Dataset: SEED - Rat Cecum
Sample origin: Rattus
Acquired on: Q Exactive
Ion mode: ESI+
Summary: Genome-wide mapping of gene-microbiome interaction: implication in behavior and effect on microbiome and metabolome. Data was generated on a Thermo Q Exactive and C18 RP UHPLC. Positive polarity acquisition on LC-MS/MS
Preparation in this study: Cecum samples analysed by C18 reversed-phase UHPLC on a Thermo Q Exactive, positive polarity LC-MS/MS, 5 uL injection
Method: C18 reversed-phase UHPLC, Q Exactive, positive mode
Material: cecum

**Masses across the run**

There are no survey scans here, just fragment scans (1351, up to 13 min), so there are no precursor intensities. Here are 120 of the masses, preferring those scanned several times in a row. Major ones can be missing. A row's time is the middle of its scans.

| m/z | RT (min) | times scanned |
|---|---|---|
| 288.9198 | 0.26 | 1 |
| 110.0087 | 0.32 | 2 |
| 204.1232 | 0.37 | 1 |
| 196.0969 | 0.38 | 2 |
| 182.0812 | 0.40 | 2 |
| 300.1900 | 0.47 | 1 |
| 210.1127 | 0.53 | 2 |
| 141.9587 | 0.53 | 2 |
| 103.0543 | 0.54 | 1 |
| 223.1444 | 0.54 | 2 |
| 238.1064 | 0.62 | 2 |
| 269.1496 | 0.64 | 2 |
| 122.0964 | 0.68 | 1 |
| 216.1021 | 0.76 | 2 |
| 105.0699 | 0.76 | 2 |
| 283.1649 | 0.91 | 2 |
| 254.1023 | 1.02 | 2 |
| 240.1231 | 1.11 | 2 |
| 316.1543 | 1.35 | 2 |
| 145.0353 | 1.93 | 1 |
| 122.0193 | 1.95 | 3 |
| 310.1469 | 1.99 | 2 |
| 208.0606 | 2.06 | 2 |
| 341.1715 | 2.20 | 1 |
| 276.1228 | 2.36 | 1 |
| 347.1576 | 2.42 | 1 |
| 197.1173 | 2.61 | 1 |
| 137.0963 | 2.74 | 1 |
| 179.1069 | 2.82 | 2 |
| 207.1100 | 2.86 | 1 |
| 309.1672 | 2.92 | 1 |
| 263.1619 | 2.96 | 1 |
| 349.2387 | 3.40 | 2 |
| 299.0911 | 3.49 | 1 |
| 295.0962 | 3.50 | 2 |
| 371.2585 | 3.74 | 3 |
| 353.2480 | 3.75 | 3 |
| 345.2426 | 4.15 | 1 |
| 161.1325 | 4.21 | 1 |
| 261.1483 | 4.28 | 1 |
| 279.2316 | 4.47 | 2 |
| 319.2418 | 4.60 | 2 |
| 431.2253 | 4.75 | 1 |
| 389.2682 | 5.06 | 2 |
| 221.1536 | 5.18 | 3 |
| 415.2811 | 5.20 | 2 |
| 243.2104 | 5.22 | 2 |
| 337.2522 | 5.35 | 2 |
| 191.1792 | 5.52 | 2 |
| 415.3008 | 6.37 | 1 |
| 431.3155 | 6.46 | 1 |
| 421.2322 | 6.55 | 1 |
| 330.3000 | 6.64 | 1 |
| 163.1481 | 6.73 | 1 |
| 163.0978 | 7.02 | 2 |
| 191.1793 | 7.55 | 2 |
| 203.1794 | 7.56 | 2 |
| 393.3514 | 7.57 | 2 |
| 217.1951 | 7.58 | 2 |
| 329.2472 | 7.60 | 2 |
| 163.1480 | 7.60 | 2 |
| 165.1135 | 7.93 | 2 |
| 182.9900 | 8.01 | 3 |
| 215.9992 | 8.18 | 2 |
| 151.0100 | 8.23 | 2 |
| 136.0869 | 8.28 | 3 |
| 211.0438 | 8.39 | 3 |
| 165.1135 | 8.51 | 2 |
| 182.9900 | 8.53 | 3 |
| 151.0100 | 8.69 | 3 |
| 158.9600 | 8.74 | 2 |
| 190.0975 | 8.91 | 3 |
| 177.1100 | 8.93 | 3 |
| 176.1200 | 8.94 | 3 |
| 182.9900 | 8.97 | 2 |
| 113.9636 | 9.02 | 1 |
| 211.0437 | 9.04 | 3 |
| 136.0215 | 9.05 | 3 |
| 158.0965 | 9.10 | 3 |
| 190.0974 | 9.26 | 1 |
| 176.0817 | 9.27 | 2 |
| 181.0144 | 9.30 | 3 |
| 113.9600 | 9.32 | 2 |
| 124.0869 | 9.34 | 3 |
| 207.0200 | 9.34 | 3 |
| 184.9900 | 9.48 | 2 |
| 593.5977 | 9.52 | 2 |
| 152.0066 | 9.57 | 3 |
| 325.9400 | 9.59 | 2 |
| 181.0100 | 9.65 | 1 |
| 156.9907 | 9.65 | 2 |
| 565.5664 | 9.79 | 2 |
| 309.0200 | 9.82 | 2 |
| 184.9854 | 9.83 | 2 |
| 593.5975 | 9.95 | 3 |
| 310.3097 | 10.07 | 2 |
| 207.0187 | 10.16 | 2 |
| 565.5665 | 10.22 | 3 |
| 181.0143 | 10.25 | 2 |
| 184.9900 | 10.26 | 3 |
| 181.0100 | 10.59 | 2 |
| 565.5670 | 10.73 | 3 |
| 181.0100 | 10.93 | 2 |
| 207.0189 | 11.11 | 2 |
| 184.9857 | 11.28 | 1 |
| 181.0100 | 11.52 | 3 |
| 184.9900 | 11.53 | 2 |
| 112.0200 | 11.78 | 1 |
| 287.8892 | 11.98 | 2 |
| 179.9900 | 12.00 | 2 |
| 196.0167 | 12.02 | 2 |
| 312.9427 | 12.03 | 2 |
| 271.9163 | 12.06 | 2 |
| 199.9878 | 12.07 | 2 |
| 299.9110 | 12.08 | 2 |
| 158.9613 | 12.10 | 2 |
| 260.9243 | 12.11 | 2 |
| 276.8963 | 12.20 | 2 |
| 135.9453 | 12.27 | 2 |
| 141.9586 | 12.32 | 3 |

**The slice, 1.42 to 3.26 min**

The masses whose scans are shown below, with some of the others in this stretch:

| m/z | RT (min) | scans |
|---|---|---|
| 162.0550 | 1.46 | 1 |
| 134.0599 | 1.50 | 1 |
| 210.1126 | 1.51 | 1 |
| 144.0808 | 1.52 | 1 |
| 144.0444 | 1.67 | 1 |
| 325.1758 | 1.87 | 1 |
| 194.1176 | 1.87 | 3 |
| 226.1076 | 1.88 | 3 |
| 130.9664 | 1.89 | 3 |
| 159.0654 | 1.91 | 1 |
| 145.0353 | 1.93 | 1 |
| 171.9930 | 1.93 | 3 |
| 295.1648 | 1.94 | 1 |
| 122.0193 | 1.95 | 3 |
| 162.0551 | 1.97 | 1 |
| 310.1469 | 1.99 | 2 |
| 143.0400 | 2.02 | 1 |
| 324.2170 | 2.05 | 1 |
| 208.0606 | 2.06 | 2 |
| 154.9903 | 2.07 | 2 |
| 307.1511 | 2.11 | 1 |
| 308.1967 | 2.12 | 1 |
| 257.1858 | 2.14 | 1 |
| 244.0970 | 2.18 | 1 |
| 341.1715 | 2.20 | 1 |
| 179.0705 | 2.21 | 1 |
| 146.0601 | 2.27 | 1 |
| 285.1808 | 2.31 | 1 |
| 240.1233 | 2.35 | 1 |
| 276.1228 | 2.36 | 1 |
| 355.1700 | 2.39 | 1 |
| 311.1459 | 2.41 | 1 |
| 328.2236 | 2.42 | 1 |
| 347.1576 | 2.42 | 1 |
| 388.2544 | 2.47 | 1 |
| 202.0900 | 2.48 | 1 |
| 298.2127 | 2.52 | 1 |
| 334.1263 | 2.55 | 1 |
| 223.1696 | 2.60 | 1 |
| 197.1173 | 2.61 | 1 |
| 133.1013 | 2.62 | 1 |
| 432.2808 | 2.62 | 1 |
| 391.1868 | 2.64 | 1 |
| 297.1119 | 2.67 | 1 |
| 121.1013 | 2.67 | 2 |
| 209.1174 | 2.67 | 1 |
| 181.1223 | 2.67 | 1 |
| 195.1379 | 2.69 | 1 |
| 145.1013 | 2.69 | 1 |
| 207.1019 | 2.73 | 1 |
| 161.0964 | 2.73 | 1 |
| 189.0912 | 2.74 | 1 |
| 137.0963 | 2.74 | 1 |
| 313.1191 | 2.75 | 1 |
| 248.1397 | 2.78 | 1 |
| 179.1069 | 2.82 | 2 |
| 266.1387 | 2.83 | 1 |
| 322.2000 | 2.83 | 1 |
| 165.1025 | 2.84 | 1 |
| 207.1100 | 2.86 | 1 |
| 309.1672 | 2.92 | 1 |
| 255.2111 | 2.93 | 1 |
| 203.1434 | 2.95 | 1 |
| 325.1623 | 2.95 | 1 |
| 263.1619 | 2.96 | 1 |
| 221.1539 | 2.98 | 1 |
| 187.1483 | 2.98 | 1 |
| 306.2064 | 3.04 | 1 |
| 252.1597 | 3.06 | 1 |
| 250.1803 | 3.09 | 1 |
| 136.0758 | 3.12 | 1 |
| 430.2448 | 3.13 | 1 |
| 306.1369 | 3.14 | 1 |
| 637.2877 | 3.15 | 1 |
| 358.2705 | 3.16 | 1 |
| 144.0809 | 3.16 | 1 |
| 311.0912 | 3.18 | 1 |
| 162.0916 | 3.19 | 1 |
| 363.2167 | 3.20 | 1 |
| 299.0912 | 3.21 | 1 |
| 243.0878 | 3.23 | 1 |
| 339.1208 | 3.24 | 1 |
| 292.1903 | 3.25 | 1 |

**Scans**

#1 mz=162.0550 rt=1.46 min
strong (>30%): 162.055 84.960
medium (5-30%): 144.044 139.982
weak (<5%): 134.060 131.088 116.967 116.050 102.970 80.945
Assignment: Ion formula probably C9H8NO2+.

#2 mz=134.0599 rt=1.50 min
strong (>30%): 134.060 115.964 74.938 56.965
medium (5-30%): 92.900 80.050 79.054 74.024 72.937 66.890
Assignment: The ion is C8H8NO+. This scan alone may not settle the call.

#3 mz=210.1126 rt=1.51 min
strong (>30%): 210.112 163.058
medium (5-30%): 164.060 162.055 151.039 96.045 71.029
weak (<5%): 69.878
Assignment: The ion is C11H16NO3+. This scan alone may not settle the call.

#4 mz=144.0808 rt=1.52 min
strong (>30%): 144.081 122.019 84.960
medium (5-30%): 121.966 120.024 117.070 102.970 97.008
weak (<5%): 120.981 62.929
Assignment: Likely inorganic or metal-containing ion. This scan alone may not settle the call. (p = 0.78)

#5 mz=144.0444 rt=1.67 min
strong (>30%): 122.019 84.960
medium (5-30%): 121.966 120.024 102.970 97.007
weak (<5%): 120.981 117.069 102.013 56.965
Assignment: Ion formula probably C9H6NO+. Another ion of the same compound would help confirm this. Some main peaks are unassigned, so the spectrum may be mixed.

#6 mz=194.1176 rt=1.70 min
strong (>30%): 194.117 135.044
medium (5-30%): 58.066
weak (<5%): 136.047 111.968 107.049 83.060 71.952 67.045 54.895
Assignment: Tentatively (4-carboxyphenyl)methyl-trimethylazanium, C[N+](C)(C)Cc1ccc(C(=O)O)cc1 (C11H16NO2, [M]+). (p = 0.58).
Possible structures for C11H16NO2 [M]+ (probability): 0.58 (4-carboxyphenyl)methyl-trimethylazanium, C[N+](C)(C)Cc1ccc(C(=O)O)cc1; 0.06 (3-carboxyphenyl)methyl-trimethylazanium, C[N+](C)(C)Cc1cccc(C(=O)O)c1; 0.36 none of these
Annotated peaks: 58.066 = C3H8N+ (C8H8O2 lost); 135.044 = C8H7O2+ (C3H9N lost); 194.117 = C11H16NO2+ precursor

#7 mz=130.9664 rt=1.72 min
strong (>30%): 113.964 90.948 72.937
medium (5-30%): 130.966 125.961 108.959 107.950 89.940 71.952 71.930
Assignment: Likely inorganic or metal-containing ion. (p = 0.80)

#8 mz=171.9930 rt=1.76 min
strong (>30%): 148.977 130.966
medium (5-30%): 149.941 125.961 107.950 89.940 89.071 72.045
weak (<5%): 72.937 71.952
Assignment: Likely inorganic or metal-containing ion. (p = 0.80)

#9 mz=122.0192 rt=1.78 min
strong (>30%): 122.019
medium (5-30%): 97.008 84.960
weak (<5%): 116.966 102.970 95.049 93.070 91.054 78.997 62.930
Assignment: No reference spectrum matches. No confident formula.

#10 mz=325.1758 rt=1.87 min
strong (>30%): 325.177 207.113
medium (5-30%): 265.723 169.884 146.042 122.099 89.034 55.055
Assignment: Ion C16H25N2O5+, likely [M+H]+ of C16H24N2O5; structure open. This scan alone may not settle the call. (p = 0.73).
Possible structures for C16H24N2O5 [M+H]+ (probability): 0.05 CC(C)(O)CCc1nc(NC(=O)OC(C)(C)C)ccc1C(=O)O; 0.03 CC(C)(C)OC(=O)NC(CO)CNC(=O)OCc1ccccc1; 0.03 Z-DAP(BOC)-OL, CC(C)(C)OC(=O)NCC(CO)NC(=O)OCc1ccccc1; 0.89 none of these
Annotated peaks: 55.055 = C4H7+; 89.034 = C2H5N2O2+; 207.113 = C11H15N2O2+ (C5H10O3 lost); 325.177 = C16H25N2O5+ precursor

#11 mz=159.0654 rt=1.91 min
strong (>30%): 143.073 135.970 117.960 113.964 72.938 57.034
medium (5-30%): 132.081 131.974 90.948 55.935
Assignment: Ion formula probably C7H11O4+. This scan alone may not settle the call. Some main peaks are unassigned, so the spectrum may be mixed.

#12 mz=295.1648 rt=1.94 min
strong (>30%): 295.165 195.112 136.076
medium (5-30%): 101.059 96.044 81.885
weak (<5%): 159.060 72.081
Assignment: Ion C15H23N2O4+, likely [M+H]+ of C15H22N2O4; structure open. (p = 0.96). Class: Carboxylic acids and derivatives.
Possible structures for C15H22N2O4 [M+H]+ (probability): 0.15 H-Tyr-Ile-OH, CCC(C)C(NC(=O)C(N)Cc1ccc(O)cc1)C(=O)O; 0.09 H-Tyr-Leu-OH, CC(C)CC(NC(=O)C(N)Cc1ccc(O)cc1)C(=O)O; 0.76 none of these
Annotated peaks: 72.081 = C4H10N+; 96.044 = C5H6NO+ (C10H17NO3 lost); 101.059 = C5H9O2+ (C10H14N2O2 lost); 136.076 = C8H10NO+ (C7H13NO3 lost); 195.112 = C10H15N2O2+ (C5H8O2 lost); 295.165 = C15H23N2O4+ precursor

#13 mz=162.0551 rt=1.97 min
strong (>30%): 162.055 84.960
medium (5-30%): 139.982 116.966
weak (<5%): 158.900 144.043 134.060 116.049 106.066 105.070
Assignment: Ion formula probably C9H8NO2+.

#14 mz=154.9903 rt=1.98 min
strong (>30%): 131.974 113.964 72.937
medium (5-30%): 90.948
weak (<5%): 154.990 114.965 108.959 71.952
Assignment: Likely inorganic or metal-containing ion. (p = 0.80)

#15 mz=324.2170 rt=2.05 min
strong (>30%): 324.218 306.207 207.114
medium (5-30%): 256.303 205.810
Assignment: The ion is C18H30NO4+.

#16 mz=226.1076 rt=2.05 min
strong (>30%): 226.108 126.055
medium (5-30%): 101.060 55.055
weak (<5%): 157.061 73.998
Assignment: Ion formula probably C11H16NO4+. (p = 0.63).
Possible structures for C11H15NO4 [M+H]+ (probability): 0.35 5-(3-hydroxy-2-methyl-4-oxo-1-pyridinyl)pentanoic acid, Cc1c(O)c(=O)ccn1CCCCC(=O)O; 0.65 none of these
Annotated peaks: 55.055 = C4H7+ (C7H9NO4 lost); 101.060 = C5H9O2+ (C6H7NO2 lost); 126.055 = C6H8NO2+ (C5H8O2 lost); 226.108 = C11H16NO4+ precursor

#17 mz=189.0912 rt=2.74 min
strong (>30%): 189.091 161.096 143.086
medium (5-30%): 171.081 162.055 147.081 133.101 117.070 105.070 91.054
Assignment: The ion is C12H13O2+. (p = 1.00).
Annotated peaks: 91.054 = C7H7+ (C5H6O2 lost); 105.070 = C8H9+ (C4H4O2 lost); 117.070 = C9H9+ (C3H4O2 lost); 133.101 = C10H13+ (C2O2 lost); 143.086 = C11H11+ (CH2O2 lost); 147.081 = C10H11O+ (C2H2O lost); 161.096 = C11H13O+ (CO lost); 171.081 = C12H11O+ (H2O lost); 189.091 = C12H13O2+ precursor

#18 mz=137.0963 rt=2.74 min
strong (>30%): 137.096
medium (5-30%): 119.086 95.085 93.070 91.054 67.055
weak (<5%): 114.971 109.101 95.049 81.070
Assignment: The ion is C9H13O+. (p = 1.00).
Annotated peaks: 67.055 = C5H7+ (C4H6O lost); 81.070 = C6H9+ (C3H4O lost); 91.054 = C7H7+ (C2H6O lost); 93.070 = C7H9+ (C2H4O lost); 95.049 = C6H7O+ (C3H6 lost); 95.085 = C7H11+ (C2H2O lost); 109.101 = C8H13+ (CO lost); 119.086 = C9H11+ (H2O lost); 137.096 = C9H13O+ precursor

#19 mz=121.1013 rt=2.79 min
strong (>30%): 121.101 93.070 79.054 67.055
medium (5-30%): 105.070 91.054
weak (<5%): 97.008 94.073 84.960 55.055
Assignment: The ion is C9H13+. (p = 1.00).
Annotated peaks: 55.055 = C4H7+ (C5H6 lost); 67.055 = C5H7+ (C4H6 lost); 79.054 = C6H7+ (C3H6 lost); 91.054 = C7H7+ (C2H6 lost); 93.070 = C7H9+ (C2H4 lost); 105.070 = C8H9+ (CH4 lost); 121.101 = C9H13+ precursor

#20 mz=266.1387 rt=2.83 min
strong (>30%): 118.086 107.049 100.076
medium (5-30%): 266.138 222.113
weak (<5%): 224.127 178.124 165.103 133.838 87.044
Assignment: The ion is C14H20NO4+. (p = 1.00).
Annotated peaks: 87.044 = C4H7O2+ (C10H13NO2 lost); 100.076 = C5H10NO+ (C9H10O3 lost); 107.049 = C7H7O+ (C7H13NO3 lost); 118.086 = C5H12NO2+ (C9H8O2 lost); 178.124 = C11H16NO+ (C3H4O3 lost); 222.113 = C12H16NO3+ (C2H4O lost); 266.138 = C14H20NO4+ precursor

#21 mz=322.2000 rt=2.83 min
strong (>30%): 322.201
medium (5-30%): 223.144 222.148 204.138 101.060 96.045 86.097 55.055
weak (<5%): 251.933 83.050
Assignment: The ion is C18H28NO4+. (p = 1.00).
Annotated peaks: 55.055 = C4H7+; 83.050 = C5H7O+; 86.097 = C5H12N+; 96.045 = C5H6NO+; 101.060 = C5H9O2+; 204.138 = C13H18NO+ (C5H10O3 lost); 222.148 = C13H20NO2+ (C5H8O2 lost); 322.201 = C18H28NO4+ precursor

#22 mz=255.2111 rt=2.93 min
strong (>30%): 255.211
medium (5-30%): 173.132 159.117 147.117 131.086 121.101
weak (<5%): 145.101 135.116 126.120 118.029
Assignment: The ion is C19H27+. (p = 1.00).
Possible structures for C19H30O2 [M+H-2H2O]+ (probability): 0.07 CC12CCC3C(CCC4CC(O)CCC43C)C1=CCC2O; 0.05 CC12C=CCC1C1C(O)CC3CC(O)CCC3(C)C1CC2; 0.88 none of these
Annotated peaks: 121.101 = C9H13+ (C10H14 lost); 131.086 = C10H11+ (C9H16 lost); 135.116 = C10H15+ (C9H12 lost); 145.101 = C11H13+ (C8H14 lost); 147.117 = C11H15+ (C8H12 lost); 159.117 = C12H15+ (C7H12 lost); 173.132 = C13H17+ (C6H10 lost); 255.211 = C19H27+ precursor

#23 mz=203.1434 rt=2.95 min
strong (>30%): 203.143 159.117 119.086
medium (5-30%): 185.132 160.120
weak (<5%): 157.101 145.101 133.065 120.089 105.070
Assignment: The ion is C14H19O+. (p = 0.99).
Annotated peaks: 119.086 = C9H11+ (C5H8O lost); 133.065 = C9H9O+ (C5H10 lost); 157.101 = C12H13+ (C2H6O lost); 159.117 = C12H15+ (C2H4O lost); 185.132 = C14H17+ (H2O lost); 203.143 = C14H19O+ precursor

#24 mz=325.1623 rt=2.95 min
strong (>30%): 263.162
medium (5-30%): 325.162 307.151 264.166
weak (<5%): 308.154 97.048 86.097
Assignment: Ion C15H26NaO6+, likely [M+Na]+ of C15H26O6; structure open. (p = 0.99).
Annotated peaks: 263.162 = C14H24NaO3+ (CH2O3 lost); 307.151 = C15H24NaO5+ (H2O lost); 325.162 = C15H26NaO6+ precursor

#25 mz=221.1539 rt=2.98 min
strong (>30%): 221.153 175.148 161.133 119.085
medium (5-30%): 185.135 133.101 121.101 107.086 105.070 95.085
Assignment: The ion is C14H21O2+. (p = 1.00).
Annotated peaks: 95.085 = C7H11+ (C7H10O2 lost); 105.070 = C8H9+ (C6H12O2 lost); 107.086 = C8H11+ (C6H10O2 lost); 119.085 = C9H11+ (C5H10O2 lost); 121.101 = C9H13+ (C5H8O2 lost); 133.101 = C10H13+ (C4H8O2 lost); 161.133 = C12H17+ (C2H4O2 lost); 175.148 = C13H19+ (CH2O2 lost); 221.153 = C14H21O2+ precursor

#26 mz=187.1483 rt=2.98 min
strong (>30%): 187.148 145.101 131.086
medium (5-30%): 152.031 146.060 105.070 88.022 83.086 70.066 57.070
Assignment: The ion is C14H19+. (p = 1.00).
Annotated peaks: 57.070 = C4H9+ (C10H10 lost); 83.086 = C6H11+ (C8H8 lost); 105.070 = C8H9+ (C6H10 lost); 131.086 = C10H11+ (C4H8 lost); 145.101 = C11H13+ (C3H6 lost); 187.148 = C14H19+ precursor

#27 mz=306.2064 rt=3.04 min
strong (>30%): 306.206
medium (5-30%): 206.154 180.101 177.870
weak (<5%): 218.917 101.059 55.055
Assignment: The ion is C18H28NO3+. (p = 0.99).
Annotated peaks: 55.055 = C4H7+; 101.059 = C5H9O2+; 180.101 = C10H14NO2+ (C8H14O lost); 206.154 = C13H20NO+ (C5H8O2 lost); 306.206 = C18H28NO3+ precursor

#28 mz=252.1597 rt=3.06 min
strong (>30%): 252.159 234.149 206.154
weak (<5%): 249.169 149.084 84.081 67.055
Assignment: Ion C14H22NO3+, likely [M+H]+ of C14H21NO3; structure open. (p = 0.93).
Possible structures for C14H21NO3 [M+H]+ (probability): 0.10 CC(C)CC(NCCc1ccc(O)cc1)C(=O)O; 0.06 8-(5-hydroxy-6-methyl-2-pyridinyl)octanoic acid, Cc1nc(CCCCCCCC(=O)O)ccc1O; 0.05 2-[(2-hydroxy-2-phenylethyl)amino]-4-methylpentanoic acid, CC(C)CC(NCC(O)c1ccccc1)C(=O)O; 0.79 none of these
Annotated peaks: 67.055 = C5H7+ (C9H15NO3 lost); 84.081 = C5H10N+ (C9H12O3 lost); 206.154 = C13H20NO+ (CH2O2 lost); 234.149 = C14H20NO2+ (H2O lost); 252.159 = C14H22NO3+ precursor

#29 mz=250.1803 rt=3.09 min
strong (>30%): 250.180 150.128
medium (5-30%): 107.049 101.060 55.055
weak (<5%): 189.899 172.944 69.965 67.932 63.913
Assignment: The ion is C15H24NO2+. (p = 1.00).
Annotated peaks: 55.055 = C4H7+ (C11H17NO2 lost); 101.060 = C5H9O2+ (C10H15N lost); 107.049 = C7H7O+ (C8H17NO lost); 150.128 = C10H16N+ (C5H8O2 lost); 250.180 = C15H24NO2+ precursor

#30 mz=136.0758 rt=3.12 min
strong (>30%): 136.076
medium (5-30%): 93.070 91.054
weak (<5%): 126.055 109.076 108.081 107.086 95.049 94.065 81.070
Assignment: The ion is C8H10NO+. (p = 1.00).
Annotated peaks: 81.070 = C6H9+ (C2HNO lost); 91.054 = C7H7+ (CH3NO lost); 93.070 = C7H9+ (HNCO lost); 94.065 = C6H8N+ (C2H2O lost); 95.049 = C6H7O+ (C2H3N lost); 108.081 = C7H10N+ (CO lost); 136.076 = C8H10NO+ precursor

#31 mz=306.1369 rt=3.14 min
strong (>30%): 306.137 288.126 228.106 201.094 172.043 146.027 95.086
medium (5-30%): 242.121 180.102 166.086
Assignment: Ion C13H24NO5S+, likely [M+H]+ of C13H23NO5S; structure open. (p = 0.99). Class: Carboxylic acids and derivatives.
Annotated peaks: 95.086 = C7H11+; 146.027 = C5H8NO2S+ (C8H16O3 lost); 166.086 = C9H12NO2+; 172.043 = C7H10NO2S+ (C6H14O3 lost); 180.102 = C10H14NO2+; 201.094 = C10H17O2S+ (C3H7NO3 lost); 228.106 = C11H18NO2S+ (C2H6O3 lost); 242.121 = C12H20NO2S+ (CH2O2 + H2O lost); 288.126 = C13H22NO4S+ (H2O lost); 306.137 = C13H24NO5S+ precursor

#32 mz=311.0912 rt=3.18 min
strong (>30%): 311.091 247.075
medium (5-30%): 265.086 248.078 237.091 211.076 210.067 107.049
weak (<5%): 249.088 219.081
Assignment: The ion is C18H15O5+. (p = 1.00).
Annotated peaks: 107.049 = C7H7O+; 211.076 = C14H11O2+ (C4H4O3 lost); 237.091 = C16H13O2+ (C2H2O3 lost); 247.075 = C17H11O2+ (CH2O2 + H2O lost); 265.086 = C17H13O3+ (CH2O2 lost); 311.091 = C18H15O5+ precursor

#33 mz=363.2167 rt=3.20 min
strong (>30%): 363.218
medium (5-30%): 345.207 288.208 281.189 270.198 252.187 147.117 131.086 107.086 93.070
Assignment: Ion C21H31O5+, likely [M+H]+ of C21H30O5; structure open. (p = 0.83). Class: Steroids and steroid derivatives.
Possible structures for C21H30O5 [M+H]+ (probability): 0.37 17,21-dihydroxy-5beta-pregnane-3,11,20-trione, CC12CCC(=O)CC1CCC1C2C(=O)CC2(C)C1CCC2(O)C(=O)CO; 0.06 CC12CCC3C(CCC4=CC(=O)CC(O)C43C)C1CCC2C(=O)C(O)O; 0.57 none of these
Annotated peaks: 93.070 = C7H9+; 107.086 = C8H11+; 131.086 = C10H11+; 147.117 = C11H15+; 252.187 = C19H24+•; 270.198 = C19H26O+•; 281.189 = C20H25O+; 288.208 = C19H28O2+•; 345.207 = C21H29O4+ (H2O lost); 363.218 = C21H31O5+ precursor

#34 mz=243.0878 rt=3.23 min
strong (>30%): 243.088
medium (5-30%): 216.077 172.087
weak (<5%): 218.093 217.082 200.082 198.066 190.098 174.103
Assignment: C12H10N4O2, seen as [M+H]+. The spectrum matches lumichrome, Cc1cc2nc3nc(O)nc(O)c3nc2cc1C (MSI level 2). Compound class: Organoheterocyclic compounds > Pteridines and derivatives.
Annotated peaks: 172.087 = C10H10N3+ (C2HNO2 lost); 198.066 = C11H8N3O+ (CH3NO lost); 200.082 = C11H10N3O+ (HNCO lost); 216.077 = C11H10N3O2+ (HCN lost); 243.088 = C12H11N4O2+ precursor

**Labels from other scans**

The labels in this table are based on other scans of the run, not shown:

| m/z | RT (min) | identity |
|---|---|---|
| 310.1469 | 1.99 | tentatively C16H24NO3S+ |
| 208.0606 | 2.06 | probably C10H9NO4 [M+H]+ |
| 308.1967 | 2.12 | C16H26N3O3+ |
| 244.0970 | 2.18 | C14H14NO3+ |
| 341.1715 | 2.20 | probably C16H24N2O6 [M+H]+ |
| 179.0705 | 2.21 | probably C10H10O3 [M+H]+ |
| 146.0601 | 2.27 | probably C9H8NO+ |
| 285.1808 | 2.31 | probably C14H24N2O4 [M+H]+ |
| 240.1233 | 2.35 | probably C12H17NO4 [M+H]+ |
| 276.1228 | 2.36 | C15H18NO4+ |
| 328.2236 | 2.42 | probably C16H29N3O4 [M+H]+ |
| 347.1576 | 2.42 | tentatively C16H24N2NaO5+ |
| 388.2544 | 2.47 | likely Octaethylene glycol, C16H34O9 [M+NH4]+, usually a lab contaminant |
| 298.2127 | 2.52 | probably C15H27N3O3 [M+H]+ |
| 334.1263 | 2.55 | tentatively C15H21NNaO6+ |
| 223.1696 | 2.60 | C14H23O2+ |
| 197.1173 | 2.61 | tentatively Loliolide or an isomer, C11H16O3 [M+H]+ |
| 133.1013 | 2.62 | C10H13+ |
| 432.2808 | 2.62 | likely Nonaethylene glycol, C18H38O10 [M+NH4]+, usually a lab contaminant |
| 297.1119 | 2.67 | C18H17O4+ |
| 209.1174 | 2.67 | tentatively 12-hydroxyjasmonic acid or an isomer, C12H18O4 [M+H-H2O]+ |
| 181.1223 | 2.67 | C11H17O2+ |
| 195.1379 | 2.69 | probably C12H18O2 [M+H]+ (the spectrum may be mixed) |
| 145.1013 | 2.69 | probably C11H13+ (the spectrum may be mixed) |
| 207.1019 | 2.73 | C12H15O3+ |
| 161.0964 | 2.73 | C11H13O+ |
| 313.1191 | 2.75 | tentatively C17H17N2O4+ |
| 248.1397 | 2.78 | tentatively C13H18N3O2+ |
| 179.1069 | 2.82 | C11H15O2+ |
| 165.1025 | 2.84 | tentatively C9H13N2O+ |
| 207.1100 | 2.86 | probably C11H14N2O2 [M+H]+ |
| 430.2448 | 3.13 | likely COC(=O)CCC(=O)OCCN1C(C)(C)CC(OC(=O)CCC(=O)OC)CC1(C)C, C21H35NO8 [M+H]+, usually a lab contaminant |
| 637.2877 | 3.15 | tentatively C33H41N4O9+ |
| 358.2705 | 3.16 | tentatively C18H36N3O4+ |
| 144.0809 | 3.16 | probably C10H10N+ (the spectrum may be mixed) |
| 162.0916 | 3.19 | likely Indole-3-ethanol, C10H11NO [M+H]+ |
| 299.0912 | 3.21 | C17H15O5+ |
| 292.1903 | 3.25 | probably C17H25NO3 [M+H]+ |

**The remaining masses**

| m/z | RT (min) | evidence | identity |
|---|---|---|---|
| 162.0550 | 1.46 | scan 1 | tentatively C9H8NO2+ |
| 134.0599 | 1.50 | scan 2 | probably C8H8NO+ |
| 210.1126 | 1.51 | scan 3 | probably C11H16NO3+ |
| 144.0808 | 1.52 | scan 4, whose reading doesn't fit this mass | not assigned |
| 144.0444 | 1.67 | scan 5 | tentatively C9H6NO+ (the spectrum may be mixed) |
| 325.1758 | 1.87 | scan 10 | probably C16H24N2O5 [M+H]+ |
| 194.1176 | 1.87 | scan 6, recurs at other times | tentatively (4-carboxyphenyl)methyl-trimethylazanium, C11H16NO2 [M]+, usually a lab contaminant (perhaps background, or a peak's tail) |
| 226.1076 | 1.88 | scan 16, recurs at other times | tentatively C11H16NO4+ (perhaps background, or a peak's tail) |
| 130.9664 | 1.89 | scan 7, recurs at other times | probably an inorganic or metal-containing ion (perhaps background, or a peak's tail) |
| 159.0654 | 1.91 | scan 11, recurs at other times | tentatively C7H11O4+ (the spectrum may be mixed) (perhaps background, or a peak's tail) |
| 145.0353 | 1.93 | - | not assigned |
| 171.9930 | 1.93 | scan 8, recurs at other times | probably an inorganic or metal-containing ion (perhaps background, or a peak's tail) |
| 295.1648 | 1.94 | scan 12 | probably C15H22N2O4 [M+H]+ |
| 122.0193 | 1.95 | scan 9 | not assigned |
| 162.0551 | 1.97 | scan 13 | tentatively C9H8NO2+ |
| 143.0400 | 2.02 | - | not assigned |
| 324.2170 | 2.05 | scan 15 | probably C18H30NO4+ |
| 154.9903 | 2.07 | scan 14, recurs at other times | probably an inorganic or metal-containing ion (perhaps background, or a peak's tail) |
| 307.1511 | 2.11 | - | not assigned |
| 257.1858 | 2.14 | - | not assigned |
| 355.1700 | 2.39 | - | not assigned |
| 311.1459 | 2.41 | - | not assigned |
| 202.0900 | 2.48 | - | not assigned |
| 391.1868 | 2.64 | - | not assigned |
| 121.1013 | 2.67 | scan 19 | C9H13+ |
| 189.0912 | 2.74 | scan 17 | C12H13O2+ |
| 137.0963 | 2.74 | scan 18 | C9H13O+ |
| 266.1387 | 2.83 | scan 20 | C14H20NO4+ |
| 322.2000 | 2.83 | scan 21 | C18H28NO4+ |
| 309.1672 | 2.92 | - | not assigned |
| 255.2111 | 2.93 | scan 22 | C19H27+ |
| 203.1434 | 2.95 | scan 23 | C14H19O+ |
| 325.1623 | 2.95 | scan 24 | probably C15H26O6 [M+Na]+ |
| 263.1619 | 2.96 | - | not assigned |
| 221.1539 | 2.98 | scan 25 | C14H21O2+ |
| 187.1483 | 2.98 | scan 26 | C14H19+ |
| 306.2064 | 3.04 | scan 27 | C18H28NO3+ |
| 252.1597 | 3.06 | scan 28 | probably C14H21NO3 [M+H]+ |
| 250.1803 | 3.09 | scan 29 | C15H24NO2+ |
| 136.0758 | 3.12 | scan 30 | C8H10NO+ |
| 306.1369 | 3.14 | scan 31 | probably C13H23NO5S [M+H]+ |
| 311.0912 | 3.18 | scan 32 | C18H15O5+ |
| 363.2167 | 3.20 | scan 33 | probably C21H30O5 [M+H]+ |
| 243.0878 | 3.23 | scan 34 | putatively lumichrome, C12H10N4O2 [M+H]+ |
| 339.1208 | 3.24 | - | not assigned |